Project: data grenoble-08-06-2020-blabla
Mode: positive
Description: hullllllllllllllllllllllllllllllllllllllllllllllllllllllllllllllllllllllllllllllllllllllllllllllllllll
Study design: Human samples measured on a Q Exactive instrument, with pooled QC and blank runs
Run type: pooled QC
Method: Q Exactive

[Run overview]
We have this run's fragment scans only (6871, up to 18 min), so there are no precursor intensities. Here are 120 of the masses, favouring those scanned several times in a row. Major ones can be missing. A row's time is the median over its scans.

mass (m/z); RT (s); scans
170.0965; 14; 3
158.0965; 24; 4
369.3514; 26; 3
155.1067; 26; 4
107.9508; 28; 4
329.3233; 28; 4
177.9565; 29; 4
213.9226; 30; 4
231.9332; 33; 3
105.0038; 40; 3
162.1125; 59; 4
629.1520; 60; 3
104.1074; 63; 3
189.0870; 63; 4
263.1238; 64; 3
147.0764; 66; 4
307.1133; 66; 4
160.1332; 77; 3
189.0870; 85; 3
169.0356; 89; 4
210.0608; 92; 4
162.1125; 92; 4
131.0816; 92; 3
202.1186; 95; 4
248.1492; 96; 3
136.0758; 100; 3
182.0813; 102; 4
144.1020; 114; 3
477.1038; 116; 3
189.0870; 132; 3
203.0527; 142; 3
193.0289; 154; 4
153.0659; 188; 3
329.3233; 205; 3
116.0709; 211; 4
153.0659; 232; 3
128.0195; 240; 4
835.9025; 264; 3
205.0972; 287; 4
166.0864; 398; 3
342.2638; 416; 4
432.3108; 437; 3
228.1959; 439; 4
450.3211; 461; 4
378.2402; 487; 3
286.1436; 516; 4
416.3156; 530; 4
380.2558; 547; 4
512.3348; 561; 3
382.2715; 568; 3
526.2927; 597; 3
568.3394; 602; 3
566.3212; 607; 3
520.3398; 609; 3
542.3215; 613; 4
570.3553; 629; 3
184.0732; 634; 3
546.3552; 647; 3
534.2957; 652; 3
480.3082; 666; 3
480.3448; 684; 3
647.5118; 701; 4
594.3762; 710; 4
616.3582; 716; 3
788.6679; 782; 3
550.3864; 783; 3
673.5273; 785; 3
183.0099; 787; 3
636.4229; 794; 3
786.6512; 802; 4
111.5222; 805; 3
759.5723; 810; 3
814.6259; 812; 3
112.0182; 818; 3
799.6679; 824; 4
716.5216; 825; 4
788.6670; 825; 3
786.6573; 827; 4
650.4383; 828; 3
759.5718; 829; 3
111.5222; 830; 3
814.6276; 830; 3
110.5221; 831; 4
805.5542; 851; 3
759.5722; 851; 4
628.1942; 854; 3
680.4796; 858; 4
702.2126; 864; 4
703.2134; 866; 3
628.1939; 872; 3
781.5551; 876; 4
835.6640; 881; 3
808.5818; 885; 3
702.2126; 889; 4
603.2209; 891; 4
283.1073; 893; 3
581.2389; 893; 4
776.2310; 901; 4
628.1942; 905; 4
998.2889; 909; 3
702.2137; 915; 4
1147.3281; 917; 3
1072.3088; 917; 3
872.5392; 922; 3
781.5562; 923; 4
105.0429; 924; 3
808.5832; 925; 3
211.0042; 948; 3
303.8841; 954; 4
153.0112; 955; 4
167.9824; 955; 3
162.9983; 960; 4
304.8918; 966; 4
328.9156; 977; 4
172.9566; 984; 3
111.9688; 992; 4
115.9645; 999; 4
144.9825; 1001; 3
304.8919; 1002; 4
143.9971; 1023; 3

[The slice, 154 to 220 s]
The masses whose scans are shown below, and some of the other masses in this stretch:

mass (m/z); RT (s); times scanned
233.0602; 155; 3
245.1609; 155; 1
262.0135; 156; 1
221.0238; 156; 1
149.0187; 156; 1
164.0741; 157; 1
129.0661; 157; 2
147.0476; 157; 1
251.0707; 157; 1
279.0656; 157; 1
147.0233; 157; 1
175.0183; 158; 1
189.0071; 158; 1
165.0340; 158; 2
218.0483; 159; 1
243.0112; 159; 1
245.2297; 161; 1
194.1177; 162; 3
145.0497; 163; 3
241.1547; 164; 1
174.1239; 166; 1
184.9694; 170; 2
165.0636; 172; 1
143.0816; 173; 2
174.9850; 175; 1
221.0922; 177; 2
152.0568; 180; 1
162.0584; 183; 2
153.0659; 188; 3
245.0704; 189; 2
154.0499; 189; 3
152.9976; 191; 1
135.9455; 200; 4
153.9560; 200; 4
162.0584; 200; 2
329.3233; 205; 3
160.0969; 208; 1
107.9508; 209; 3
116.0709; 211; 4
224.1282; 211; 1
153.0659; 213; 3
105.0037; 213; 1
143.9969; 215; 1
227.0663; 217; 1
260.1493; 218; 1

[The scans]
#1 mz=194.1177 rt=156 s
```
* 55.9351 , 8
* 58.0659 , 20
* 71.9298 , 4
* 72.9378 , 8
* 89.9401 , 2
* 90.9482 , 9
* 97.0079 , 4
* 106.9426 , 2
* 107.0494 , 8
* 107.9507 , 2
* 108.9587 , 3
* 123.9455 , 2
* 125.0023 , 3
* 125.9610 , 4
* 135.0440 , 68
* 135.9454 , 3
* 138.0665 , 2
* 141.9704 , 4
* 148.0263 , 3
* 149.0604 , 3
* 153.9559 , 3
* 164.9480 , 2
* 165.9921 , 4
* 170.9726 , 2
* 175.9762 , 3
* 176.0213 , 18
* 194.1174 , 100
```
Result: C11H16NO2+; most likely C11H15NO2 as [M+H]+. No structure assigned. Confidence 0.94.
Assigned peaks: 194.1174: precursor; 135.0440: C8H7O2+ loss of C3H9N; 107.0494: C7H7O+ loss of C4H9NO; 58.0659: C3H8N+

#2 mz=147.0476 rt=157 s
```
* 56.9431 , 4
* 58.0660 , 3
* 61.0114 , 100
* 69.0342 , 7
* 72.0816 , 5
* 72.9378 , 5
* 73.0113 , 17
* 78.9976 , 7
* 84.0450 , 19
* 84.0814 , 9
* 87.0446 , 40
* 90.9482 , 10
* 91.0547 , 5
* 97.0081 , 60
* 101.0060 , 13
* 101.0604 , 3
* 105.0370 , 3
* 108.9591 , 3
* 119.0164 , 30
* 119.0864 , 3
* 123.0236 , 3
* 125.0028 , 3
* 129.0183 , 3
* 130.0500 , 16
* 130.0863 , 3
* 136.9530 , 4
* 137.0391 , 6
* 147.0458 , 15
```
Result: Ion formula C6H11O2S+; adduct and structure open. This ion alone may not settle the call. Confidence 0.95.
Assigned peaks: 119.0164: C4H7O2S+ loss of C2H4; 101.0060: C4H5OS+ loss of C2H6O; 87.0446: C4H7O2+ loss of C2H4S; 73.0113: C3H5S+ loss of C3H6O2; 69.0342: C4H5O+ loss of C2H6OS; 61.0114: C2H5S+ loss of C4H6O2

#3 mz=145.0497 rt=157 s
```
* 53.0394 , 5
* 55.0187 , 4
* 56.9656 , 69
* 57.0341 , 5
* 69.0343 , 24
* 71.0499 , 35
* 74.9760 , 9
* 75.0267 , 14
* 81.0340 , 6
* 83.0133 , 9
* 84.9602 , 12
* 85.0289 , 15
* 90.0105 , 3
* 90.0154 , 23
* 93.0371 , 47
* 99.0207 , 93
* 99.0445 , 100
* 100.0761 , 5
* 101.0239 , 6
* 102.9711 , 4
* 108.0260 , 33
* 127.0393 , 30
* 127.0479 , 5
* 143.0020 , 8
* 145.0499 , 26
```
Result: Ion formula C6H9O4+; adduct and structure open. This scan alone may not settle the call. Much of the strong signal is not assigned to this ion.

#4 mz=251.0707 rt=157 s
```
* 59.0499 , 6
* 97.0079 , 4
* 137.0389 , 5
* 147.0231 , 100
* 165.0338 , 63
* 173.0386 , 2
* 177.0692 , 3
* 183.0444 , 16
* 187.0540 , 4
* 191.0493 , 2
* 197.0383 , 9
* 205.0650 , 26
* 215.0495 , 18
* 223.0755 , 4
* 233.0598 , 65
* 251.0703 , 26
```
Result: Formula only (level 4): ion C16H11O3+; adduct uncertain.
Assigned peaks: 251.0703: precursor; 233.0598: C16H9O2+ loss of H2O; 205.0650: C15H9O+ loss of CH2O2; 183.0444: C12H7O2+ loss of C4H4O

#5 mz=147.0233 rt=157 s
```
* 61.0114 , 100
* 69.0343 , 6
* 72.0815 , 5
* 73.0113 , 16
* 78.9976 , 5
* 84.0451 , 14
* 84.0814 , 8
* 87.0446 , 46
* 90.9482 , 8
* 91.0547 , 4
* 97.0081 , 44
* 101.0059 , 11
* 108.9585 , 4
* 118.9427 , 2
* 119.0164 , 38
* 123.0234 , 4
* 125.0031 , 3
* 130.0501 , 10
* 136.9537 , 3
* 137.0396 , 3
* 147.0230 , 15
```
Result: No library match. Formula: undetermined.

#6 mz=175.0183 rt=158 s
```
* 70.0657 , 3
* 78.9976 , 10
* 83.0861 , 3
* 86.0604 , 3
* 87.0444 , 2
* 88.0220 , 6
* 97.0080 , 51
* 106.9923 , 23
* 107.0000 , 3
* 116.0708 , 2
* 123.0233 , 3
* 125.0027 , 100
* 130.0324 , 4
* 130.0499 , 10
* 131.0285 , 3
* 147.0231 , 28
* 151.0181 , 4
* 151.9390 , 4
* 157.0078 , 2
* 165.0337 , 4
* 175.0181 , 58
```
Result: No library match. Formula: undetermined. Neutral losses: CO to 147.0231.

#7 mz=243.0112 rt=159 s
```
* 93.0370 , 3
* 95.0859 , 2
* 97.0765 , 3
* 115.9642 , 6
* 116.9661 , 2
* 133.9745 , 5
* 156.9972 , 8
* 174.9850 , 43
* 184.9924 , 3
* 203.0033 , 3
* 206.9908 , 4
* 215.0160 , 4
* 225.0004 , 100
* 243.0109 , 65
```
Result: Tentative composition C7H8NaO8+. Confidence 0.56.
Assigned peaks: 243.0109: precursor; 225.0004: C7H6NaO7+ loss of H2O

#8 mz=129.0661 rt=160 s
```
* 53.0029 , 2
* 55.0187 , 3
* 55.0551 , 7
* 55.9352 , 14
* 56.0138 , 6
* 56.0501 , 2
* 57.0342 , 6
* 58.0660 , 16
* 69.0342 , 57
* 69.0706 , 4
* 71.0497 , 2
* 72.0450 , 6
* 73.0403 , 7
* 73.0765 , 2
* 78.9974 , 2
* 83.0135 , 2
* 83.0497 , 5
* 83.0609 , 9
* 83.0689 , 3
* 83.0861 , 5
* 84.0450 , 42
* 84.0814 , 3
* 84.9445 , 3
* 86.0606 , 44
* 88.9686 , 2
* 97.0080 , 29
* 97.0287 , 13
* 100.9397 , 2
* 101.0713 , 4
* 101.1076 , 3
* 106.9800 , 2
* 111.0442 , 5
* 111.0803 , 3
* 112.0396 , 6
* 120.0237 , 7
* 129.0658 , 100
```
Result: [M+H]+ of C5H8N2O2. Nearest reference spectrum 5,6-dihydro thymine, O=C1NCC(C)C(=O)N1; the fit is partial, so an isomer is as likely. (Organoheterocyclic compounds > Diazines).
Assigned peaks: 129.0658: precursor; 112.0396: C5H6NO2+ loss of NH3; 101.0713: C4H9N2O+ loss of CO; 86.0606: C4H8NO+ loss of HNCO; 84.0450: C4H6NO+ loss of CH3NO; 73.0403: C2H5N2O+ loss of C3H4O; 69.0342: C4H5O+ loss of CH4N2O; 58.0660: C3H8N+ loss of C2HNO2; 56.0138: C2H2NO+ loss of C3H7NO

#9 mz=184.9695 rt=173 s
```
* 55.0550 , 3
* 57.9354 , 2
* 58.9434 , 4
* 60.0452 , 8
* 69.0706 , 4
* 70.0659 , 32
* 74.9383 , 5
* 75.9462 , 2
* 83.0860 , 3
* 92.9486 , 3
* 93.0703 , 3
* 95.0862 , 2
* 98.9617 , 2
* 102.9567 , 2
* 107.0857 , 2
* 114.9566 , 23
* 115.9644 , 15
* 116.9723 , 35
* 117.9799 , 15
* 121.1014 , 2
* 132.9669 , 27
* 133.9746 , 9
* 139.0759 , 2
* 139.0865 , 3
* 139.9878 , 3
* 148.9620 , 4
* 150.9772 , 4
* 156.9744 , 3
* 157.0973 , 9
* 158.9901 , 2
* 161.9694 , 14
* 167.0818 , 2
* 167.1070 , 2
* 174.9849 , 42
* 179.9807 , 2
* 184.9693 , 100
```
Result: Likely inorganic or metal-containing ion. Confidence 0.80.

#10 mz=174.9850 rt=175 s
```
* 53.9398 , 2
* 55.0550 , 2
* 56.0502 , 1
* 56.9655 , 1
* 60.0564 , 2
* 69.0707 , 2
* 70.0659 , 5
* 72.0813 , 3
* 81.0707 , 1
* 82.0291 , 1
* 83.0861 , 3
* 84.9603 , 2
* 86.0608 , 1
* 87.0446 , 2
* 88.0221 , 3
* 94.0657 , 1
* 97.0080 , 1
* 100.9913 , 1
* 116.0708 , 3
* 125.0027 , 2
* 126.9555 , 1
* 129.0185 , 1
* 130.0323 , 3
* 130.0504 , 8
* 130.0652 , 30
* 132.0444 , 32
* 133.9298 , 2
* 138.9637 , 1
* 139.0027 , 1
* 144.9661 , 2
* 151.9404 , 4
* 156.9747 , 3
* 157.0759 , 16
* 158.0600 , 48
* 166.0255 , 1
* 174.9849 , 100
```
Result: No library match. Formula: undetermined.

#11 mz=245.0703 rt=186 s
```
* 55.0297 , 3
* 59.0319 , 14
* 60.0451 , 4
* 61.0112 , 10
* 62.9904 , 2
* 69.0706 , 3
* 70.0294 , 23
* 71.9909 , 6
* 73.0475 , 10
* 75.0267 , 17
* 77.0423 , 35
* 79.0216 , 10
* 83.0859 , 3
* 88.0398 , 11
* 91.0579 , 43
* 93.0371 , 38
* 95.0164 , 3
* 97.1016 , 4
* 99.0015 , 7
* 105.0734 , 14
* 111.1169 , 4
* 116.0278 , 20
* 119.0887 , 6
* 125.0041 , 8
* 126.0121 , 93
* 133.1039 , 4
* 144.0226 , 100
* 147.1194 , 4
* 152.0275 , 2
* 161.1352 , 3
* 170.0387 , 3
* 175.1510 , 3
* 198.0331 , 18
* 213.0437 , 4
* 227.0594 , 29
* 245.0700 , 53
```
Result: C8H13N4O3S+; most likely C8H12N4O3S as [M+H]+. No structure assigned. Confidence 0.81.
Possible structures for C8H12N4O3S [M+H]+ (probability): CON=C(C(=O)NCCO)c1csc(N)n1 (15%); none of these (85%)
Assigned peaks: 245.0700: precursor; 198.0331: C7H8N3O2S+ loss of CH5NO; 144.0226: C4H6N3OS+; 126.0121: C4H4N3S+; 116.0278: C3H6N3S+; 105.0734: C5H13S+; 99.0015: C3H3N2S+; 93.0371: C3H9OS+; 91.0579: C4H11S+; 88.0398: C3H6NO2+; 79.0216: C2H7OS+; 77.0423: C3H9S+; 75.0267: C3H7S+; 71.9909: C2H2NS+; 70.0294: C3H4NO+; 61.0112: C2H5S+; 60.0451: C2H6NO+

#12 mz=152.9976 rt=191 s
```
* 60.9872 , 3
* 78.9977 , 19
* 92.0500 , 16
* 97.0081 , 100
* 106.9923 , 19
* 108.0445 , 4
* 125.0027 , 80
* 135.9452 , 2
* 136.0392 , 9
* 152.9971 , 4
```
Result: Likely metal adduct ion. Confidence 0.71.

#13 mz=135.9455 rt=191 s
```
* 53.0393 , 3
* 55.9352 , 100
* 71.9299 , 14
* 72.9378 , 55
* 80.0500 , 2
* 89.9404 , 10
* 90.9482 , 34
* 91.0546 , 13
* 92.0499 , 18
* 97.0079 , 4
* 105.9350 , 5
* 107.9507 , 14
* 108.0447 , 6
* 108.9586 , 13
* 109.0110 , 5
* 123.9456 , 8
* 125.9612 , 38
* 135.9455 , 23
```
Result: Likely inorganic or metal-containing ion. Confidence 0.80.

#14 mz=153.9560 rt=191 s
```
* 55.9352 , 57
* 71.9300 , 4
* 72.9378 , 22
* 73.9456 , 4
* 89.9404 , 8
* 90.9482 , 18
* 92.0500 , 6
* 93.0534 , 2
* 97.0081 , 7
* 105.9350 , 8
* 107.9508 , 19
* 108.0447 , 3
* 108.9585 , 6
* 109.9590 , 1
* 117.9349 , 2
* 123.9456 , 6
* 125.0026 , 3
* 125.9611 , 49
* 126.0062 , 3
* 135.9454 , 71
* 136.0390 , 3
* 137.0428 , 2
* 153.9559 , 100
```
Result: Likely iron adduct ion: FeC2H5NO2Na+. Confidence 0.97.

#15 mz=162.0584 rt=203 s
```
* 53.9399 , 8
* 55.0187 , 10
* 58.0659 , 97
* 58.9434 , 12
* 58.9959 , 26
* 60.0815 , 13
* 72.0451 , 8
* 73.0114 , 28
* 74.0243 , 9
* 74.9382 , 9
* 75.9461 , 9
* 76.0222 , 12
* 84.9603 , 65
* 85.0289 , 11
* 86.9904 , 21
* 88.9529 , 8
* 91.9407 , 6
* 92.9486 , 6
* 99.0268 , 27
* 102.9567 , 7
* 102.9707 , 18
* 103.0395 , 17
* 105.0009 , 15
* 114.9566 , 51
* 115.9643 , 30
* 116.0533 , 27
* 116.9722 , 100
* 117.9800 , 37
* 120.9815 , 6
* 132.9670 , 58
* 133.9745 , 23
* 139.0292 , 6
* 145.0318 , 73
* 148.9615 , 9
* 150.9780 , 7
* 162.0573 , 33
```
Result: C6H12NO2S+; most likely C6H11NO2S as [M+H]+. No structure assigned.

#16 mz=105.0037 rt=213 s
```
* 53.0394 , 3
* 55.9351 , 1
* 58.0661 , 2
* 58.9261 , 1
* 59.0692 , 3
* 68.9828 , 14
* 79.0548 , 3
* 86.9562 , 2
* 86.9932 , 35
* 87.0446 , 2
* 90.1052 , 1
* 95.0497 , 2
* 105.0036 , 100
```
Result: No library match. Formula: undetermined. Neutral losses: H2O to 86.9932, 2 H2O to 68.9828.

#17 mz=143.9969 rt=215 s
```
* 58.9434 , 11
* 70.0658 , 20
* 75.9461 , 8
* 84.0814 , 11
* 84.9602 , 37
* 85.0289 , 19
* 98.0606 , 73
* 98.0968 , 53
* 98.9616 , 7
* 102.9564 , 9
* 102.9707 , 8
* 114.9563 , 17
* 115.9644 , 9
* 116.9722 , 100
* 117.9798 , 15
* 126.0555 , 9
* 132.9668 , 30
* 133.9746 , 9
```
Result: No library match. Formula: undetermined.

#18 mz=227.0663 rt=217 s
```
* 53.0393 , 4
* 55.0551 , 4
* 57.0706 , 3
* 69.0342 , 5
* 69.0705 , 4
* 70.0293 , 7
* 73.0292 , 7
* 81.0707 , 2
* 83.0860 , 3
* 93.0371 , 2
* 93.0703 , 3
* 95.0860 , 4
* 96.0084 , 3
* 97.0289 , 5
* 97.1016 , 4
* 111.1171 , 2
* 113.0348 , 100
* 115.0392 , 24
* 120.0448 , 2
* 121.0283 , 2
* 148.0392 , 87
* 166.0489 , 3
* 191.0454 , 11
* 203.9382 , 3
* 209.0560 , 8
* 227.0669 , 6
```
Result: C9H11N2O5+; most likely C9H10N2O5 as [M+H]+. No structure assigned. Confidence 0.78.
Possible structures for C9H10N2O5 [M+H]+ (probability): O=c1ccn(C2=CC(O)C(CO)O2)c(=O)[nH]1 (16%); O=c1ccn(C2OC(CO)=CC2O)c(=O)[nH]1 (12%); O=c1ccn2c(n1)OCC1OC2C(O)C1O (4%); O=c1ccn2c(n1)OC1C(CO)OC2C1O (3%); none of these (65%)
Assigned peaks: 227.0669: precursor; 209.0560: C9H9N2O4+ loss of H2O; 191.0454: C9H7N2O3+ loss of 2 H2O; 148.0392: C8H6NO2+ loss of CH5NO3; 113.0348: C4H5N2O2+; 97.0289: C5H5O2+; 73.0292: C3H5O2+; 70.0293: C3H4NO+; 69.0705: C5H9+; 69.0342: C4H5O+; 53.0393: C4H5+

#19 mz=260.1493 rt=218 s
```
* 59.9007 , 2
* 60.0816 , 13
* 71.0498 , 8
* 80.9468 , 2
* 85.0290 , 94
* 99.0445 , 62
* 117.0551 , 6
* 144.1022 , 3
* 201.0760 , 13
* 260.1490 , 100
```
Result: Lipid: CAR 5:1;O (C12H21NO5, [M+H]+).
Assigned peaks: 260.1490: precursor; 201.0760: C9H13O5+ loss of C3H9N; 117.0551: C5H9O3+; 99.0445: C5H7O2+; 85.0290: C4H5O2+; 71.0498: C4H7O+; 60.0816: C3H10N+

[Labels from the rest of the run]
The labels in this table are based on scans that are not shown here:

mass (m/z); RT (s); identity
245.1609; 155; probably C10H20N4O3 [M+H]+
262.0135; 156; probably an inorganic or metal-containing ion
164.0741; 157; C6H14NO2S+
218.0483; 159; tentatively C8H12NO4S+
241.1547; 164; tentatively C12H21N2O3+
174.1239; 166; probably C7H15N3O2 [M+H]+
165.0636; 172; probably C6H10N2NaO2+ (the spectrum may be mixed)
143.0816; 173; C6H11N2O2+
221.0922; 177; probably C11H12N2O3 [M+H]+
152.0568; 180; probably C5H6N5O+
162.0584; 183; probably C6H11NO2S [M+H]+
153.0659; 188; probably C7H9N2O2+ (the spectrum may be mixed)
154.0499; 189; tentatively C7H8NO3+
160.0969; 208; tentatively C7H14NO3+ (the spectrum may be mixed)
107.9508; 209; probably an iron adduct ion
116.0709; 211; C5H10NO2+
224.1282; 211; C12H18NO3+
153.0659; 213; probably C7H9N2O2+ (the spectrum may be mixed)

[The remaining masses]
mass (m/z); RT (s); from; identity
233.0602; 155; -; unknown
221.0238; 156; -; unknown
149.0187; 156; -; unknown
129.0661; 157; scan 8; tentatively 5,6-dihydro thymine or an isomer, C5H8N2O2 [M+H]+
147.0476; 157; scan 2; probably C6H11O2S+
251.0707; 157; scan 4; C16H11O3+
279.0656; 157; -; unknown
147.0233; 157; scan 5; unknown
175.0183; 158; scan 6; unknown
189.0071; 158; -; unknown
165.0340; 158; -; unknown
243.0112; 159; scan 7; tentatively C7H8NaO8+
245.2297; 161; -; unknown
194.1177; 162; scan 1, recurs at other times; probably C11H15NO2 [M+H]+ (perhaps background, or a peak's tail)
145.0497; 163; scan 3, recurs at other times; probably C6H9O4+ (the spectrum may be mixed) (perhaps background, or a peak's tail)
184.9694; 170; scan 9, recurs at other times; probably an inorganic or metal-containing ion (perhaps background, or a peak's tail)
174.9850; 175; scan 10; unknown
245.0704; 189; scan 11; probably C8H12N4O3S [M+H]+
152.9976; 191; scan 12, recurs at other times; probably a metal adduct ion (perhaps background, or a peak's tail)
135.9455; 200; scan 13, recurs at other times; probably an inorganic or metal-containing ion (perhaps background, or a peak's tail)
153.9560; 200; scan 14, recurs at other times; probably an iron adduct ion (perhaps background, or a peak's tail)
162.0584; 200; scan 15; probably C6H11NO2S [M+H]+
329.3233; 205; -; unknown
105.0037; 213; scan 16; unknown
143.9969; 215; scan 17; unknown
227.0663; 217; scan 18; probably C9H10N2O5 [M+H]+
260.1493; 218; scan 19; CAR 5:1;O, C12H21NO5 [M+H]+